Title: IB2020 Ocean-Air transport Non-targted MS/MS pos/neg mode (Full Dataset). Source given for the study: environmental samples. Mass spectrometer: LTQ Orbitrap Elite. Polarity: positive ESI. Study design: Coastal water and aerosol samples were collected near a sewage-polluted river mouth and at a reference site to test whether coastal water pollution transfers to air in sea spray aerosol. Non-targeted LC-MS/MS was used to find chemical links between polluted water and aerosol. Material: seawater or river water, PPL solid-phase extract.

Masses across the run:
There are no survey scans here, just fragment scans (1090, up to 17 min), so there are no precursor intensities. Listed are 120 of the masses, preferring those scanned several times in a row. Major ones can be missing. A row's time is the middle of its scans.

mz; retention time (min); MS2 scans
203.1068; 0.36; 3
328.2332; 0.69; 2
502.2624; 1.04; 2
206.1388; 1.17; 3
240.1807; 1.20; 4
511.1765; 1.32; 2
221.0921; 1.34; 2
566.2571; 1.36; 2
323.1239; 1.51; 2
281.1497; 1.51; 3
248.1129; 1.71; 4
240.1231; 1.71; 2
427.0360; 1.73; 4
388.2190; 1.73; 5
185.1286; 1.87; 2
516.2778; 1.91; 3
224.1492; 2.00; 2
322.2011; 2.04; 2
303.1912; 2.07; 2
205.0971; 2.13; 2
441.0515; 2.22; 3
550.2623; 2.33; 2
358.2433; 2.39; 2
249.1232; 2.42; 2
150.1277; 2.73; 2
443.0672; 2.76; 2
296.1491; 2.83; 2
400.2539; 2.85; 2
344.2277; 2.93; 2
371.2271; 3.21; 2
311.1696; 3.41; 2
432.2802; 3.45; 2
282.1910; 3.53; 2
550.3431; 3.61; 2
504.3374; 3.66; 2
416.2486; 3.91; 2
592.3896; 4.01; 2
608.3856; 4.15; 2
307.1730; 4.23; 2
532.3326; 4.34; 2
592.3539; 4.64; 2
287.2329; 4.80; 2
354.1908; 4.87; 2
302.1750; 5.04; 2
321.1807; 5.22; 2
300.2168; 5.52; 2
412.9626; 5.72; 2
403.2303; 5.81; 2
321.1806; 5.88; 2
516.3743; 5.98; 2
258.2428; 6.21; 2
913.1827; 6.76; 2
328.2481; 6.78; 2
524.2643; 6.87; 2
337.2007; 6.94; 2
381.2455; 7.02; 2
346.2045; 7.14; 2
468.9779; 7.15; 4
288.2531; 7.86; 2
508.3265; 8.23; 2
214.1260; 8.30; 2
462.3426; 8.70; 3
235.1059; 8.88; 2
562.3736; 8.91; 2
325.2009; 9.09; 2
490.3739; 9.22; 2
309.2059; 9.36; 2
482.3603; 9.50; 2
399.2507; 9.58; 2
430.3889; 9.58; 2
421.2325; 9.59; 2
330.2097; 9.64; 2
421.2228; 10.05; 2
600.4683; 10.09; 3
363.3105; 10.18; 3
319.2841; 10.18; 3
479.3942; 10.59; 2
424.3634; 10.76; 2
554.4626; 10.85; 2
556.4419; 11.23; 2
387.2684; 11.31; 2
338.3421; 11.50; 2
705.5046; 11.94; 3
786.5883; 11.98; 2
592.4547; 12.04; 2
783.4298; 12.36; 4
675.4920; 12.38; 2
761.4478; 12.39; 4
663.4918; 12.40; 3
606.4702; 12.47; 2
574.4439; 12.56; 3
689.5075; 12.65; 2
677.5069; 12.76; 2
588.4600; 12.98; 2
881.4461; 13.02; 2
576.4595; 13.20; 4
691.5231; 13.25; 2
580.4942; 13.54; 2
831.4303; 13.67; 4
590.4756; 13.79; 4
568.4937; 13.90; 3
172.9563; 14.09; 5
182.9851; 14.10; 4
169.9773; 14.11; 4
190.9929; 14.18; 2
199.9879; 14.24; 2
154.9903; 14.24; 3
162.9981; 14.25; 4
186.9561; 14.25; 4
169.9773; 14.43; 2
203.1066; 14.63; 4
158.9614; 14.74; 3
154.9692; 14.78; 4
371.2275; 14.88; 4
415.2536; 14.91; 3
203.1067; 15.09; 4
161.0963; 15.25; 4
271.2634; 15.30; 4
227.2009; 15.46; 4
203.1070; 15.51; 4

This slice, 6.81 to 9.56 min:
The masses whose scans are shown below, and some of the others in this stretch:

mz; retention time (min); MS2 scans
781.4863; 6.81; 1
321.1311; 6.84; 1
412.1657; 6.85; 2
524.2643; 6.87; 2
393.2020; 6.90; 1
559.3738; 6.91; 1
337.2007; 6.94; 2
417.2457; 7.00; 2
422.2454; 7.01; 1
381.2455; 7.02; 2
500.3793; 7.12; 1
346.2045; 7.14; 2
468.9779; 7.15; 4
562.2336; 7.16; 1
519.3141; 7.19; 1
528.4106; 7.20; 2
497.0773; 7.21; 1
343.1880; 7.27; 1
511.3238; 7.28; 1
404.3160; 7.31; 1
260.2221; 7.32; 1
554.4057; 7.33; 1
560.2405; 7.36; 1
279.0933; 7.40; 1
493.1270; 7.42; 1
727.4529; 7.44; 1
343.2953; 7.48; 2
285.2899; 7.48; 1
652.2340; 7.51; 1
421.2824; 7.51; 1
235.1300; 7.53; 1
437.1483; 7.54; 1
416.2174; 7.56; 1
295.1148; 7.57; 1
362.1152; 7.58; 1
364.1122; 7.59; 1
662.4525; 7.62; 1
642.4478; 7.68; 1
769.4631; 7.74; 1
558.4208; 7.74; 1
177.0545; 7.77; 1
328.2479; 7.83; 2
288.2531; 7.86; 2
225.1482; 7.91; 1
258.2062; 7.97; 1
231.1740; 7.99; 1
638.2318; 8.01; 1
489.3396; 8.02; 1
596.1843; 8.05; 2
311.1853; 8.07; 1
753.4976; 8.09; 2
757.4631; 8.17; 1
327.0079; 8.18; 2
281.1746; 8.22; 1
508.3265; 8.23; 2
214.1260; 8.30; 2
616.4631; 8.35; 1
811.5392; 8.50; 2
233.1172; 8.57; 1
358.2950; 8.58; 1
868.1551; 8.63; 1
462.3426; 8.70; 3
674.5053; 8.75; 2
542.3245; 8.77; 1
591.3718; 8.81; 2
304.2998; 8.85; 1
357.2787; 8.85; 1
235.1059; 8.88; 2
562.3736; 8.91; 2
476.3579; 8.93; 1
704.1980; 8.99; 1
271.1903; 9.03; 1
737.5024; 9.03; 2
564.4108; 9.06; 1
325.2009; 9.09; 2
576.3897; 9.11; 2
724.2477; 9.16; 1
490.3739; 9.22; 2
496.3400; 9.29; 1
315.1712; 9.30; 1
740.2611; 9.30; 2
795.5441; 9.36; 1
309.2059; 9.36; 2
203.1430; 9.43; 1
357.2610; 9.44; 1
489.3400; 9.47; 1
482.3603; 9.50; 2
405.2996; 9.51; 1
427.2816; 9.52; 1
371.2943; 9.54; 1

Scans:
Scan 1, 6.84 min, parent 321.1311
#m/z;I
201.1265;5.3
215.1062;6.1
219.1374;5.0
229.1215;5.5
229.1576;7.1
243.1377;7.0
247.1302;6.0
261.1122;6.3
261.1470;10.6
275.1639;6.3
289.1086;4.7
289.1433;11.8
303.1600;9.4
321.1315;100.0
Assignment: Likely calcium adduct ion: CaC15H25N2OS+.

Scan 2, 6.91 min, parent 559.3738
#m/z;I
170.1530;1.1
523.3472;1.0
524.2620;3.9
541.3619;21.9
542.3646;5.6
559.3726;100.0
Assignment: Tentative composition C32H51N2O6+.
Fragment ions:
  170.1530 C10H20NO+
  541.3619 C32H49N2O5+ (H2O lost)
  559.3726 C32H51N2O6+ (precursor)
Chance of each structure for C32H50N2O6 [M+H]+:
  CC1CC(C)CC(C)C(O)C(C#N)=CC=CCC(C2CCCC2C(=O)N2CCOCC2)OC(=O)CC(O)C(C)C1 0.12
  CC1(C)CC(C(CC(=O)O)NC(=O)CON=C2C=C3CCC4C(CCC5(C)C4CCC5(C)O)C3(C)CC2)CCO1 0.04
  something else 0.84

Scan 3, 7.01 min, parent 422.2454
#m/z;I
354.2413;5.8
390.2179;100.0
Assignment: Tentative composition C25H32N3O3+. This ion alone may not settle the call.

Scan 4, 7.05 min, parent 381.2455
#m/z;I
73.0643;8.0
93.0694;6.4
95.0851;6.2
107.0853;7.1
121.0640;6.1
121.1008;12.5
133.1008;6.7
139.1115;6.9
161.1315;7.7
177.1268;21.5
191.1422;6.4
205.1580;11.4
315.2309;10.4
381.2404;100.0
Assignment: Low-mass fragments fit 161.1315 C12H17+, 139.1115 C9H15O+, 133.1008 C10H13+, 121.1008 C9H13+, 121.0640 C8H9O+, 107.0853 C8H11+, 95.0851 C7H11+, 93.0694 C7H9+, 73.0643 C4H9O+. Formula candidates: C22H37O3S+ 0.47.

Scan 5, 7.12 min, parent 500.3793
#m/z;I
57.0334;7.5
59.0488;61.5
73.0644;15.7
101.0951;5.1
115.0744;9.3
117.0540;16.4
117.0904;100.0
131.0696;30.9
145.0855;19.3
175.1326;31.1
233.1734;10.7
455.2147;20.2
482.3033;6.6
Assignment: [M+NH4]+ of C24H50O9, probably PPG (8), CC(O)COC(C)COC(C)COC(C)COC(C)COC(C)COC(C)COC(C)CO.
Fragment ions:
  57.0334 C3H5O+
  59.0488 C3H7O+
  73.0644 C4H9O+
  101.0951 C6H13O+
  115.0744 C6H11O2+
  117.0540 C5H9O3+
  117.0904 C6H13O2+
  131.0696 C6H11O3+
  145.0855 C7H13O3+
  175.1326 C9H19O3+
  233.1734 C12H25O4+
Chance of each structure for C24H50O9 [M+NH4]+:
  PPG (8), CC(O)COC(C)COC(C)COC(C)COC(C)COC(C)COC(C)COC(C)CO 0.75
  CC(O)COCC(C)OC(C)(C)OC(C)COCC(C)OC(C)(C)OC(C)COCC(C)O 0.05
  something else 0.20

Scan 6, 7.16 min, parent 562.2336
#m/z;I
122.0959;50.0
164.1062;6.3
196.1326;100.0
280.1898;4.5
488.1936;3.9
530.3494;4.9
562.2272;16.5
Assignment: Formula candidates: C21H40NO16+ 0.79; C34H32N3O5+ 0.10. Under C21H40NO16+: fragments: 280.1898 C16H26NO3+, 196.1326 C11H18NO2+, 164.1062 C10H14NO+, 122.0959 C8H12N+.

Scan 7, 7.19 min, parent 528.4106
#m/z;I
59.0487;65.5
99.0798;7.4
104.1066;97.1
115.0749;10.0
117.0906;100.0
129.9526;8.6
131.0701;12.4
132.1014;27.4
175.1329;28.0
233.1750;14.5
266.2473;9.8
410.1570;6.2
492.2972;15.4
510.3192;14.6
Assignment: Tentative composition C26H58NO9+.
Fragment ions:
  59.0487 C3H7O+
  99.0798 C6H11O+
  115.0749 C6H11O2+
  117.0906 C6H13O2+
  131.0701 C6H11O3+
  175.1329 C9H19O3+
  266.2473 C17H32NO+

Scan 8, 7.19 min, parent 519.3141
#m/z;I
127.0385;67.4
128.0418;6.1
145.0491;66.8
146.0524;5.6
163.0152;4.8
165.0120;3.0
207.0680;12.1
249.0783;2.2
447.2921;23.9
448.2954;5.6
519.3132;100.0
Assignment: Likely formula C24H48O10 ([M+Na]+, ion C24H48NaO10+). A better scan would help confirm this.
Fragment ions:
  127.0385 C6H7O3+
  145.0491 C6H9O4+
  519.3132 C24H48NaO10+ (precursor)
Chance of each structure for C24H48O10 [M+Na]+:
  CCCCCCCOCCOCCOCCOCCOCCOCCOCCOCCC(=O)O 0.35
  CC(O)COC(C)COC(C)COC(C)COC(C)COC(C)COC(C)COCCC(=O)O 0.05
  something else 0.60

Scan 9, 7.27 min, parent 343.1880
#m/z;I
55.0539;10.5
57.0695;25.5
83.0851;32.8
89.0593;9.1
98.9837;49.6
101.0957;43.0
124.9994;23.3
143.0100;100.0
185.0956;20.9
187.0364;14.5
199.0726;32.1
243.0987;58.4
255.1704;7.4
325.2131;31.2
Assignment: [M+H]+ of C14H31O7P; a weak lead is bis(2-butoxyethyl) 2-hydroxyethyl phosphate, CCCCOCCOP(=O)(OCCO)OCCOCCCC or something close to it.
Fragment ions:
  55.0539 C4H7+
  57.0695 C4H9+
  83.0851 C6H11+
  89.0593 C4H9O2+
  98.9837 H4O4P+
  101.0957 C6H13O+
  124.9994 C2H6O4P+
  143.0100 C2H8O5P+
  185.0956 C13H13O+
  187.0364 C4H12O6P+
  199.0726 C6H16O5P+
  243.0987 C8H20O6P+
  255.1704 C11H28O4P+ (C3H4O3 lost)
Chance of each structure for C14H31O7P [M+H]+:
  bis(2-butoxyethyl) 2-hydroxyethyl phosphate, CCCCOCCOP(=O)(OCCO)OCCOCCCC 0.39
  CCCCOCCOCCOP(=O)(O)OCCOCCCC (in silico) 0.04
  something else 0.57

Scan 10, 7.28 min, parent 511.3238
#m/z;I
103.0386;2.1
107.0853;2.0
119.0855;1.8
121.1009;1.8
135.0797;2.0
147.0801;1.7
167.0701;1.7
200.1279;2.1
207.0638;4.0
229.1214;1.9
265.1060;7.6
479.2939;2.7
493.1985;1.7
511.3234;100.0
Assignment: Low-mass fragments fit 167.0701 C9H11O3+, 135.0797 C9H11O+, 121.1009 C9H13+, 119.0855 C9H11+, 107.0853 C8H11+, 103.0386 C4H7O3+.

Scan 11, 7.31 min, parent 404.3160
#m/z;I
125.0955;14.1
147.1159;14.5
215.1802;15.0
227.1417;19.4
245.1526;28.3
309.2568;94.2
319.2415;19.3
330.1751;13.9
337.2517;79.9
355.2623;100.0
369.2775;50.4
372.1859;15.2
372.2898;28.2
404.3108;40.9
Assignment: Composition C25H42NO3+; not identified further.
Fragment ions:
  125.0955 C8H13O+
  147.1159 C11H15+
  245.1526 C16H21O2+
  309.2568 C23H33+
  319.2415 C24H31+
  337.2517 C24H33O+
  355.2623 C24H35O2+
  369.2775 C25H37O2+ (H2O + NH3 lost)
  404.3108 C25H42NO3+ (precursor)

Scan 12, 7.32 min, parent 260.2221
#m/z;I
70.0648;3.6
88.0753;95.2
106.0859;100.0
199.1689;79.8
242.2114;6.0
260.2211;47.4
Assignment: [M+H]+ of C14H29NO3, probably N,N-bis(2-hydroxyethyl)decanamide, CCCCCCCCCC(=O)N(CCO)CCO.
Fragment ions:
  88.0753 C4H10NO+
  106.0859 C4H12NO2+
  199.1689 C12H23O2+ (C2H7NO lost)
  242.2114 C14H28NO2+ (H2O lost)
  260.2211 C14H30NO3+ (precursor)
Chance of each structure for C14H29NO3 [M+H]+:
  N,N-bis(2-hydroxyethyl)decanamide, CCCCCCCCCC(=O)N(CCO)CCO 0.77
  something else 0.23

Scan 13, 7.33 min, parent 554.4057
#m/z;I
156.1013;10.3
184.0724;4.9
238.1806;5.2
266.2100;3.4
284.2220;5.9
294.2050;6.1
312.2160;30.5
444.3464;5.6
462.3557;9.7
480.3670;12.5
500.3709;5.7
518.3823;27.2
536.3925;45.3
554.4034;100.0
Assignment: Likely formula C31H55NO7 ([M+H]+, ion C31H56NO7+).
Fragment ions:
  156.1013 C8H14NO2+
  266.2100 C16H28NO2+
  294.2050 C17H28NO3+
  312.2160 C17H30NO4+
  444.3464 C28H46NO3+
  462.3557 C28H48NO4+ (C3H8O3 lost)
  480.3670 C28H50NO5+ (C3H6O2 lost)
  500.3709 C31H50NO4+ (3 H2O lost)
  518.3823 C31H52NO5+ (2 H2O lost)
  536.3925 C31H54NO6+ (H2O lost)
  554.4034 C31H56NO7+ (precursor)

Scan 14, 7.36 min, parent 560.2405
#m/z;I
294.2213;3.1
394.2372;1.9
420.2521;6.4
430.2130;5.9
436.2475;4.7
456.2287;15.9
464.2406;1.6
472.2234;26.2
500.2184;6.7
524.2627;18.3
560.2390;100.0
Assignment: Mass differences fit HCl to 524.2627, C2H4O2 to 500.2184.

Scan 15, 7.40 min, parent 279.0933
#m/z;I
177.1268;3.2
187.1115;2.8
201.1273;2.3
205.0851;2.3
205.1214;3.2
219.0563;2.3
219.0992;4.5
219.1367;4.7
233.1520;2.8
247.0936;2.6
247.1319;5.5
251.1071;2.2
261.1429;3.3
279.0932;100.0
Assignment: Not annotated.

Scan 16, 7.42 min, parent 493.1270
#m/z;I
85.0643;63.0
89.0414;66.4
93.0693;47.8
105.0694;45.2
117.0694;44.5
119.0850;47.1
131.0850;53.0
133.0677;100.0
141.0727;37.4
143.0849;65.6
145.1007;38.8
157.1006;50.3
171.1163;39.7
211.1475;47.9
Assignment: Low-mass fragments fit 171.1163 C13H15+, 157.1006 C12H13+, 145.1007 C11H13+, 143.0849 C11H11+, 131.0850 C10H11+, 119.0850 C9H11+, 117.0694 C9H9+, 105.0694 C8H9+, 93.0693 C7H9+, 85.0643 C5H9O+. Formula candidates: C22H25N2O9S+ 0.37.

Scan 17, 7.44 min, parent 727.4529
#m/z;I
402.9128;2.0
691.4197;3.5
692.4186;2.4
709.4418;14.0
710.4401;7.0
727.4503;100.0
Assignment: Tentative composition C41H63N2O9+. A better scan would help confirm this.

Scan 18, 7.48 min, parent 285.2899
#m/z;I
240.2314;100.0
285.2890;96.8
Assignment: [M+H]+ of C17H36N2O; a weak lead is N-[3-(Dimethylamino)propyl]dodecanamide, CCCCCCCCCCCC(=O)NCCCN(C)C or something close to it.
Fragment ions:
  240.2314 C15H30NO+ (C2H7N lost)
  285.2890 C17H37N2O+ (precursor)

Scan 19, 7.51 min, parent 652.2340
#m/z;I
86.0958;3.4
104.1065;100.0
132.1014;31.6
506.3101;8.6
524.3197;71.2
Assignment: Low-mass fragments fit 132.1014 C6H14NO2+, 104.1065 C5H14NO+.

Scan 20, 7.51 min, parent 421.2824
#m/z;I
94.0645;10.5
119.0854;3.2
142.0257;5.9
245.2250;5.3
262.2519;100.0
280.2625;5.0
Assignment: Likely formula C20H41N2O5P ([M+H]+, ion C20H42N2O5P+). Class: Organic phosphoric acids and derivatives.
Fragment ions:
  94.0645 C6H8N+
  142.0257 C2H9NO4P+
  245.2250 C18H29+
  262.2519 C18H32N+
  280.2625 C18H34NO+
Chance of each structure for C20H41N2O5P [M+H]+:
  CCCCCCCCCC=CCCC=CC(O)C(N)COP(=O)(O)OCCN (in silico) 0.16
  something else 0.84

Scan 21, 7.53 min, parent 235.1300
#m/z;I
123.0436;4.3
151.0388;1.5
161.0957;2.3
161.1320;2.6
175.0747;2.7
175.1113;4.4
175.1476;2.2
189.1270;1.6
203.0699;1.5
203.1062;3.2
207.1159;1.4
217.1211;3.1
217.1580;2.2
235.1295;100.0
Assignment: Tentative composition C12H20NaO3+.

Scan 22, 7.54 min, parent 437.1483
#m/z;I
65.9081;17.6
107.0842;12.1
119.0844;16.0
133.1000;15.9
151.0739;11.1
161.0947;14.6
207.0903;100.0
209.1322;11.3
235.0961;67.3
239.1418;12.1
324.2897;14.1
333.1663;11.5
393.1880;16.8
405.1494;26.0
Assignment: Tentatively Losartan carboxylic acid, CCCCc1nc(Cl)c(C(=O)O)n1Cc1ccc(-c2ccccc2-c2nn[nH]n2)cc1 (C22H21ClN6O2, [M+H]+).
Fragment ions:
  107.0842 C8H11+
  119.0844 C9H11+
  133.1000 C10H13+
  161.0947 C11H13O+
  207.0903 C14H11N2+
  209.1322 C16H17+
  235.0961 C14H11N4+
  239.1418 C17H19O+
Chance of each structure for C22H21ClN6O2 [M+H]+:
  Losartan carboxylic acid, CCCCc1nc(Cl)c(C(=O)O)n1Cc1ccc(-c2ccccc2-c2nn[nH]n2)cc1 0.58
  something else 0.42

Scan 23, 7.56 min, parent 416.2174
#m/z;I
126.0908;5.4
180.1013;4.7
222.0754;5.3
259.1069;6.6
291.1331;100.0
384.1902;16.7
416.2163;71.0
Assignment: Likely formula C22H29N3O5 ([M+H]+, ion C22H30N3O5+).
Fragment ions:
  126.0908 C7H12NO+
  180.1013 C10H14NO2+
  222.0754 C11H12NO4+
  259.1069 C14H15N2O3+
  291.1331 C15H19N2O4+
  384.1902 C21H26N3O4+ (CH4O lost)
  416.2163 C22H30N3O5+ (precursor)

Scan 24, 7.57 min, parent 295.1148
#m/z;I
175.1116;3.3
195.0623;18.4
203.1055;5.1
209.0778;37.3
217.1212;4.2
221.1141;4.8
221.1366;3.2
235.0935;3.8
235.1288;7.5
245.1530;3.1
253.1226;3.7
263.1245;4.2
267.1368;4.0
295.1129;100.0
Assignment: Likely formula C13H20O6 ([M+Na]+, ion C13H20NaO6+).
Fragment ions:
  175.1116 C12H15O+
  195.0623 C8H12NaO4+
  203.1055 C13H15O2+
  209.0778 C9H14NaO4+ (C4H6O2 lost)
  221.1141 C11H18NaO3+ (C2H2O3 lost)
  235.0935 C11H16NaO4+ (C2H4O2 lost)
  295.1129 C13H20NaO6+ (precursor)

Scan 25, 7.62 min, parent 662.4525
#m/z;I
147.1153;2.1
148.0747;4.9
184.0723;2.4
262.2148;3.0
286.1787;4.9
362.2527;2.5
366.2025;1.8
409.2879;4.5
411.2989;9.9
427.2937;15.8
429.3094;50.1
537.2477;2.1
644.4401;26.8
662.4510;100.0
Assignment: Tentative composition C40H60N3O5+.
Fragment ions:
  147.1153 C11H15+
  148.0747 C9H10NO+
  262.2148 C17H28NO+
  286.1787 C18H24NO2+
  409.2879 C31H37+
  411.2989 C26H39N2O2+
  427.2937 C26H39N2O3+
  429.3094 C26H41N2O3+
  644.4401 C40H58N3O4+ (H2O lost)
  662.4510 C40H60N3O5+ (precursor)

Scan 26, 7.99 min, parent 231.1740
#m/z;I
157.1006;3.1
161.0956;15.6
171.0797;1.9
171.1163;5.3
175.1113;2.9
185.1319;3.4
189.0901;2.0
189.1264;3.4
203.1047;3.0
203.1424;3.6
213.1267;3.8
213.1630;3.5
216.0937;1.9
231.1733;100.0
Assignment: Composition C16H23O+; not identified further.
Fragment ions:
  157.1006 C12H13+ (C4H10O lost)
  161.0956 C11H13O+ (C5H10 lost)
  171.1163 C13H15+ (C3H8O lost)
  175.1113 C12H15O+ (C4H8 lost)
  185.1319 C14H17+ (C2H6O lost)
  189.1264 C13H17O+ (C3H6 lost)
  203.1424 C14H19O+ (C2H4 lost)
  213.1630 C16H21+ (H2O lost)
  231.1733 C16H23O+ (precursor)

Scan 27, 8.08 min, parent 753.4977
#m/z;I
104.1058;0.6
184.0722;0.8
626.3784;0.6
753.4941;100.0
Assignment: Tentative composition C44H70N2O6P+.
Fragment ions:
  104.1058 C5H14NO+
  184.0722 C5H15NO4P+
  753.4941 C44H70N2O6P+ (precursor)

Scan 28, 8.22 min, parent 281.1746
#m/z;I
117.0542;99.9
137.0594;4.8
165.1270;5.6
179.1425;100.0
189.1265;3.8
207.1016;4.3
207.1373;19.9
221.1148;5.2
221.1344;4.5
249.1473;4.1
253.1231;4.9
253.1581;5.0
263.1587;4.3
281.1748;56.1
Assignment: Composition C16H25O4+; not identified further.
Fragment ions:
  117.0542 C5H9O3+
  137.0594 C8H9O2+
  165.1270 C11H17O+
  179.1425 C12H19O+
  207.1016 C12H15O3+ (C4H10O lost)
  207.1373 C13H19O2+ (C3H6O2 lost)
  249.1473 C15H21O3+ (CH4O lost)
  281.1748 C16H25O4+ (precursor)

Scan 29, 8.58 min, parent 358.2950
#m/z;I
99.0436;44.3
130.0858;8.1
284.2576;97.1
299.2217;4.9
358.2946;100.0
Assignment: Tentative composition C20H40NO4+.
Fragment ions:
  99.0436 C5H7O2+
  130.0858 C6H12NO2+
  284.2576 C17H34NO2+ (C3H6O2 lost)
  358.2946 C20H40NO4+ (precursor)

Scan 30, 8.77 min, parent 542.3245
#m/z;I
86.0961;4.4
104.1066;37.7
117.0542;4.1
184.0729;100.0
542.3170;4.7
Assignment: Fragments are those of a lysophosphatidylcholine. Mass fits LPC 20:5, C28H48NO7P, as [M+H]+.
Fragment ions:
  86.0961 C5H12N+
  104.1066 C5H14NO+
  117.0542 C5H9O3+
  184.0729 C5H15NO4P+
  542.3170 C28H49NO7P+ (precursor)

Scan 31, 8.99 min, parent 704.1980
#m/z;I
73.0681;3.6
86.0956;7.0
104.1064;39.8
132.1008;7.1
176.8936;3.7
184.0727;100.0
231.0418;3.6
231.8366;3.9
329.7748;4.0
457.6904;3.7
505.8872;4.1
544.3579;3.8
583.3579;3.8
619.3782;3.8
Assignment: Low-mass fragments fit 104.1064 C5H14NO+, 86.0956 C5H12N+.

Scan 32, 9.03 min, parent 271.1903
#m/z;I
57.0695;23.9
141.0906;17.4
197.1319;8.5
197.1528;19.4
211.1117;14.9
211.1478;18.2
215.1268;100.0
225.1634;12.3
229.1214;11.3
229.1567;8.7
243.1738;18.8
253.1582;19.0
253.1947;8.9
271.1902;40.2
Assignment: Composition C15H27O4+; not identified further. This ion alone may not settle the call.
Fragment ions:
  57.0695 C4H9+
  141.0906 C8H13O2+
  197.1528 C12H21O2+ (C3H6O2 lost)
  215.1268 C11H19O4+ (C4H8 lost)
  271.1902 C15H27O4+ (precursor)

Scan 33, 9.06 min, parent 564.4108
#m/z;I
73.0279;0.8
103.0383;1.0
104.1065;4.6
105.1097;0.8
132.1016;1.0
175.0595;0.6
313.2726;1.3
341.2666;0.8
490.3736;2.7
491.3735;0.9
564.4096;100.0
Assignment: Tentative composition C29H58NO9+. This ion alone may not settle the call.
Fragment ions:
  73.0279 C3H5O2+
  103.0383 C4H7O3+
  104.1065 C5H14NO+
  132.1016 C6H14NO2+
  175.0595 C7H11O5+
  313.2726 C19H37O3+
  341.2666 C20H37O4+
  490.3736 C26H52NO7+ (C3H6O2 lost)
  564.4096 C29H58NO9+ (precursor)

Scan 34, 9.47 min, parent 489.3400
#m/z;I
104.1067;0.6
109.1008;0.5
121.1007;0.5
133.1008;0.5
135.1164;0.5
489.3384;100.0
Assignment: Likely formula C24H50O8 ([M+Na]+, ion C24H50NaO8+). This ion alone may not settle the call.
Fragment ions:
  109.1008 C8H13+
  121.1007 C9H13+
  133.1008 C10H13+
  135.1164 C10H15+
  489.3384 C24H50NaO8+ (precursor)

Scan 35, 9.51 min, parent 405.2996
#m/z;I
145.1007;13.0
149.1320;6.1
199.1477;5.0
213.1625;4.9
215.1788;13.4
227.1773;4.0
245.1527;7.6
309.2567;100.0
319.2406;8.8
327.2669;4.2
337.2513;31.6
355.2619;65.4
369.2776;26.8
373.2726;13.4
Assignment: Level 2: methyl (3alpha)-3-hydroxy-12-oxocholan-24-oate | C25H40O4 | [M+H]+ | C(CC(C)C1CCC2C3CCC4CC(O)CCC4(C)C3CC(=O)C12C)C(=O)OC.
Fragment ions:
  145.1007 C11H13+
  149.1320 C11H17+
  199.1477 C15H19+
  213.1625 C16H21+
  215.1788 C16H23+
  245.1527 C16H21O2+
  309.2567 C23H33+
  319.2406 C24H31+
  327.2669 C23H35O+ (C2H6O3 lost)
  337.2513 C24H33O+
  355.2619 C24H35O2+
  369.2776 C25H37O2+ (2 H2O lost)
  373.2726 C24H37O3+ (CH4O lost)

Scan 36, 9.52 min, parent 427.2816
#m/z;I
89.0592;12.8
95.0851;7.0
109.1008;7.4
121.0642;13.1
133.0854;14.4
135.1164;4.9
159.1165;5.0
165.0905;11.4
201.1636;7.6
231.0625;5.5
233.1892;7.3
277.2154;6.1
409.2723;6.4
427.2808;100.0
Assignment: Comes out with scan 35, and together they fit one molecule, C25H40O4, as [M+H]+ there and [M+Na]+ here. methyl (3alpha)-3-hydroxy-12-oxocholan-24-oate, COC(=O)CCC(C)C1CCC2C3CCC4CC(O)CCC4(C)C3CC(=O)C12C or a close isomer (C25H40O4, [M+Na]+). This ion alone may not settle the call.
Fragment ions:
  95.0851 C7H11+
  109.1008 C8H13+
  121.0642 C8H9O+
  135.1164 C10H15+
  159.1165 C12H15+
  165.0905 C10H13O2+
  201.1636 C15H21+
  231.0625 C11H12NaO4+
  233.1892 C16H25O+
  277.2154 C18H29O2+
  427.2808 C25H40NaO4+ (precursor)

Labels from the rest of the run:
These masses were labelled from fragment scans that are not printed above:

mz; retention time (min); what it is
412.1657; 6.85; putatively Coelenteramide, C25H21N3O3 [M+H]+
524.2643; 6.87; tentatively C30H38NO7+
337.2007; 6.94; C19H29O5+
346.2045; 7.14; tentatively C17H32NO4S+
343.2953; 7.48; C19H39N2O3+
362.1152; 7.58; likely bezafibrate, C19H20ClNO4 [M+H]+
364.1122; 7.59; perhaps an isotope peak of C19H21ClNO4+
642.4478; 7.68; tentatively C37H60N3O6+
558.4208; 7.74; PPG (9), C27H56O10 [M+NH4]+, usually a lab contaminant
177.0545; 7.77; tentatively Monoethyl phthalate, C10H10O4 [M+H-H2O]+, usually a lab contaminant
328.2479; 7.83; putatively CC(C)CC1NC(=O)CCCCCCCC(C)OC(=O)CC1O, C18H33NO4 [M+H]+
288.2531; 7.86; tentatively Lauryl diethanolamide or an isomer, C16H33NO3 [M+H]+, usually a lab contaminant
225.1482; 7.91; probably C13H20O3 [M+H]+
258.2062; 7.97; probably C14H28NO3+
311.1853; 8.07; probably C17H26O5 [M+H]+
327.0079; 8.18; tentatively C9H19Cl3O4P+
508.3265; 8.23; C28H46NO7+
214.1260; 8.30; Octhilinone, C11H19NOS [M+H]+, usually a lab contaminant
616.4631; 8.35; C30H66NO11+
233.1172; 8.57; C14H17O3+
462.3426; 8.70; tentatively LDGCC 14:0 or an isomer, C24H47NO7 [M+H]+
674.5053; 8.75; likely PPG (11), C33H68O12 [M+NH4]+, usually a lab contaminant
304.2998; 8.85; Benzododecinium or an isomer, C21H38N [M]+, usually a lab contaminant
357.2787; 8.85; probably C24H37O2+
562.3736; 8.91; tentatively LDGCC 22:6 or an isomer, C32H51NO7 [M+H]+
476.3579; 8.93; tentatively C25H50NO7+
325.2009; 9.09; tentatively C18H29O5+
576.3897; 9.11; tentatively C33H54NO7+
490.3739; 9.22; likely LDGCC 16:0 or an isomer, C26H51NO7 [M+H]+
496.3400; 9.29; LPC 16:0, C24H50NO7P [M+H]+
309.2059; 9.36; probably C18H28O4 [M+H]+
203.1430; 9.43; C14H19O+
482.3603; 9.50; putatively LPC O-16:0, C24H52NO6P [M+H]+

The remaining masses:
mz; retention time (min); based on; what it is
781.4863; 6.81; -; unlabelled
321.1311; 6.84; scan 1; probably a calcium adduct ion
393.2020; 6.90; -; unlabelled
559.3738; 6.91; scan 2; tentatively C32H51N2O6+
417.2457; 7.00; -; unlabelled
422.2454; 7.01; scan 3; tentatively C25H32N3O3+
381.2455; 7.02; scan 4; unlabelled
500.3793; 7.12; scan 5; likely PPG (8), C24H50O9 [M+NH4]+, usually a lab contaminant
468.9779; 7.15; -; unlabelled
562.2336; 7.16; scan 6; unlabelled
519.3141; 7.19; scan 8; probably C24H48O10 [M+Na]+
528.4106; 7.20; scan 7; tentatively C26H58NO9+
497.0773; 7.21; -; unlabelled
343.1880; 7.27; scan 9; tentatively bis(2-butoxyethyl) 2-hydroxyethyl phosphate or an isomer, C14H31O7P [M+H]+, usually a lab contaminant
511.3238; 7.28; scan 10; unlabelled
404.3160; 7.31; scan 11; C25H42NO3+
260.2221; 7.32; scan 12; likely N,N-bis(2-hydroxyethyl)decanamide, C14H29NO3 [M+H]+, usually a lab contaminant
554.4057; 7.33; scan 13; probably C31H55NO7 [M+H]+
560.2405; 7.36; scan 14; unlabelled
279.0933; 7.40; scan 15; unlabelled
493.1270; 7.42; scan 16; unlabelled
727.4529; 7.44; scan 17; tentatively C41H63N2O9+
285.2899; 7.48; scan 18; tentatively N-[3-(Dimethylamino)propyl]dodecanamide or an isomer, C17H36N2O [M+H]+, usually a lab contaminant
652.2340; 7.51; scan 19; unlabelled
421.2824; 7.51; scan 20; probably C20H41N2O5P [M+H]+
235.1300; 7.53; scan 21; tentatively C12H20NaO3+
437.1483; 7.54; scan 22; tentatively Losartan carboxylic acid, C22H21ClN6O2 [M+H]+
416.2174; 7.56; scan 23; probably C22H29N3O5 [M+H]+
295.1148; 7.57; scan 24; probably C13H20O6 [M+Na]+
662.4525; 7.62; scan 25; tentatively C40H60N3O5+
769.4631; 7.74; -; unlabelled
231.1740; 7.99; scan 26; C16H23O+
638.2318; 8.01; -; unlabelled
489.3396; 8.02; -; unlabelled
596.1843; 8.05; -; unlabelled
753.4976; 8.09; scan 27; tentatively C44H70N2O6P+
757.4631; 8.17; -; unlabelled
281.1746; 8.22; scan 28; C16H25O4+
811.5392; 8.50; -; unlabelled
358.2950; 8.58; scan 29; tentatively C20H40NO4+
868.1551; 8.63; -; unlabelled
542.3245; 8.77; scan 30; LPC 20:5, C28H48NO7P [M+H]+
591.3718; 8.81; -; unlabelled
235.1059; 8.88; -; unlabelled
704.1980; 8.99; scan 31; unlabelled
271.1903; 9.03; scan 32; probably C15H27O4+
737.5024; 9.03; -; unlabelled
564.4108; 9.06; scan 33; tentatively C29H58NO9+
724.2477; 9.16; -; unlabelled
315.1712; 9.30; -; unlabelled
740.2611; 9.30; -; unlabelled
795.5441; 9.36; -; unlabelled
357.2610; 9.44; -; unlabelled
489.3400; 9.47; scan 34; probably C24H50O8 [M+Na]+
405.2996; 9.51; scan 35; putatively methyl (3alpha)-3-hydroxy-12-oxocholan-24-oate, C25H40O4 [M+H]+
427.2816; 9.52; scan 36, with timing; probably [M+Na]+ of the molecule that gives 405.2996 (C25H40O4)
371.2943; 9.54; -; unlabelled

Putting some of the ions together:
- At 9.51 min, 2 masses probably come from one molecule, putatively methyl (3alpha)-3-hydroxy-12-oxocholan-24-oate (C25H40O4): 405.2996 [M+H]+ and 427.2816 [M+Na]+.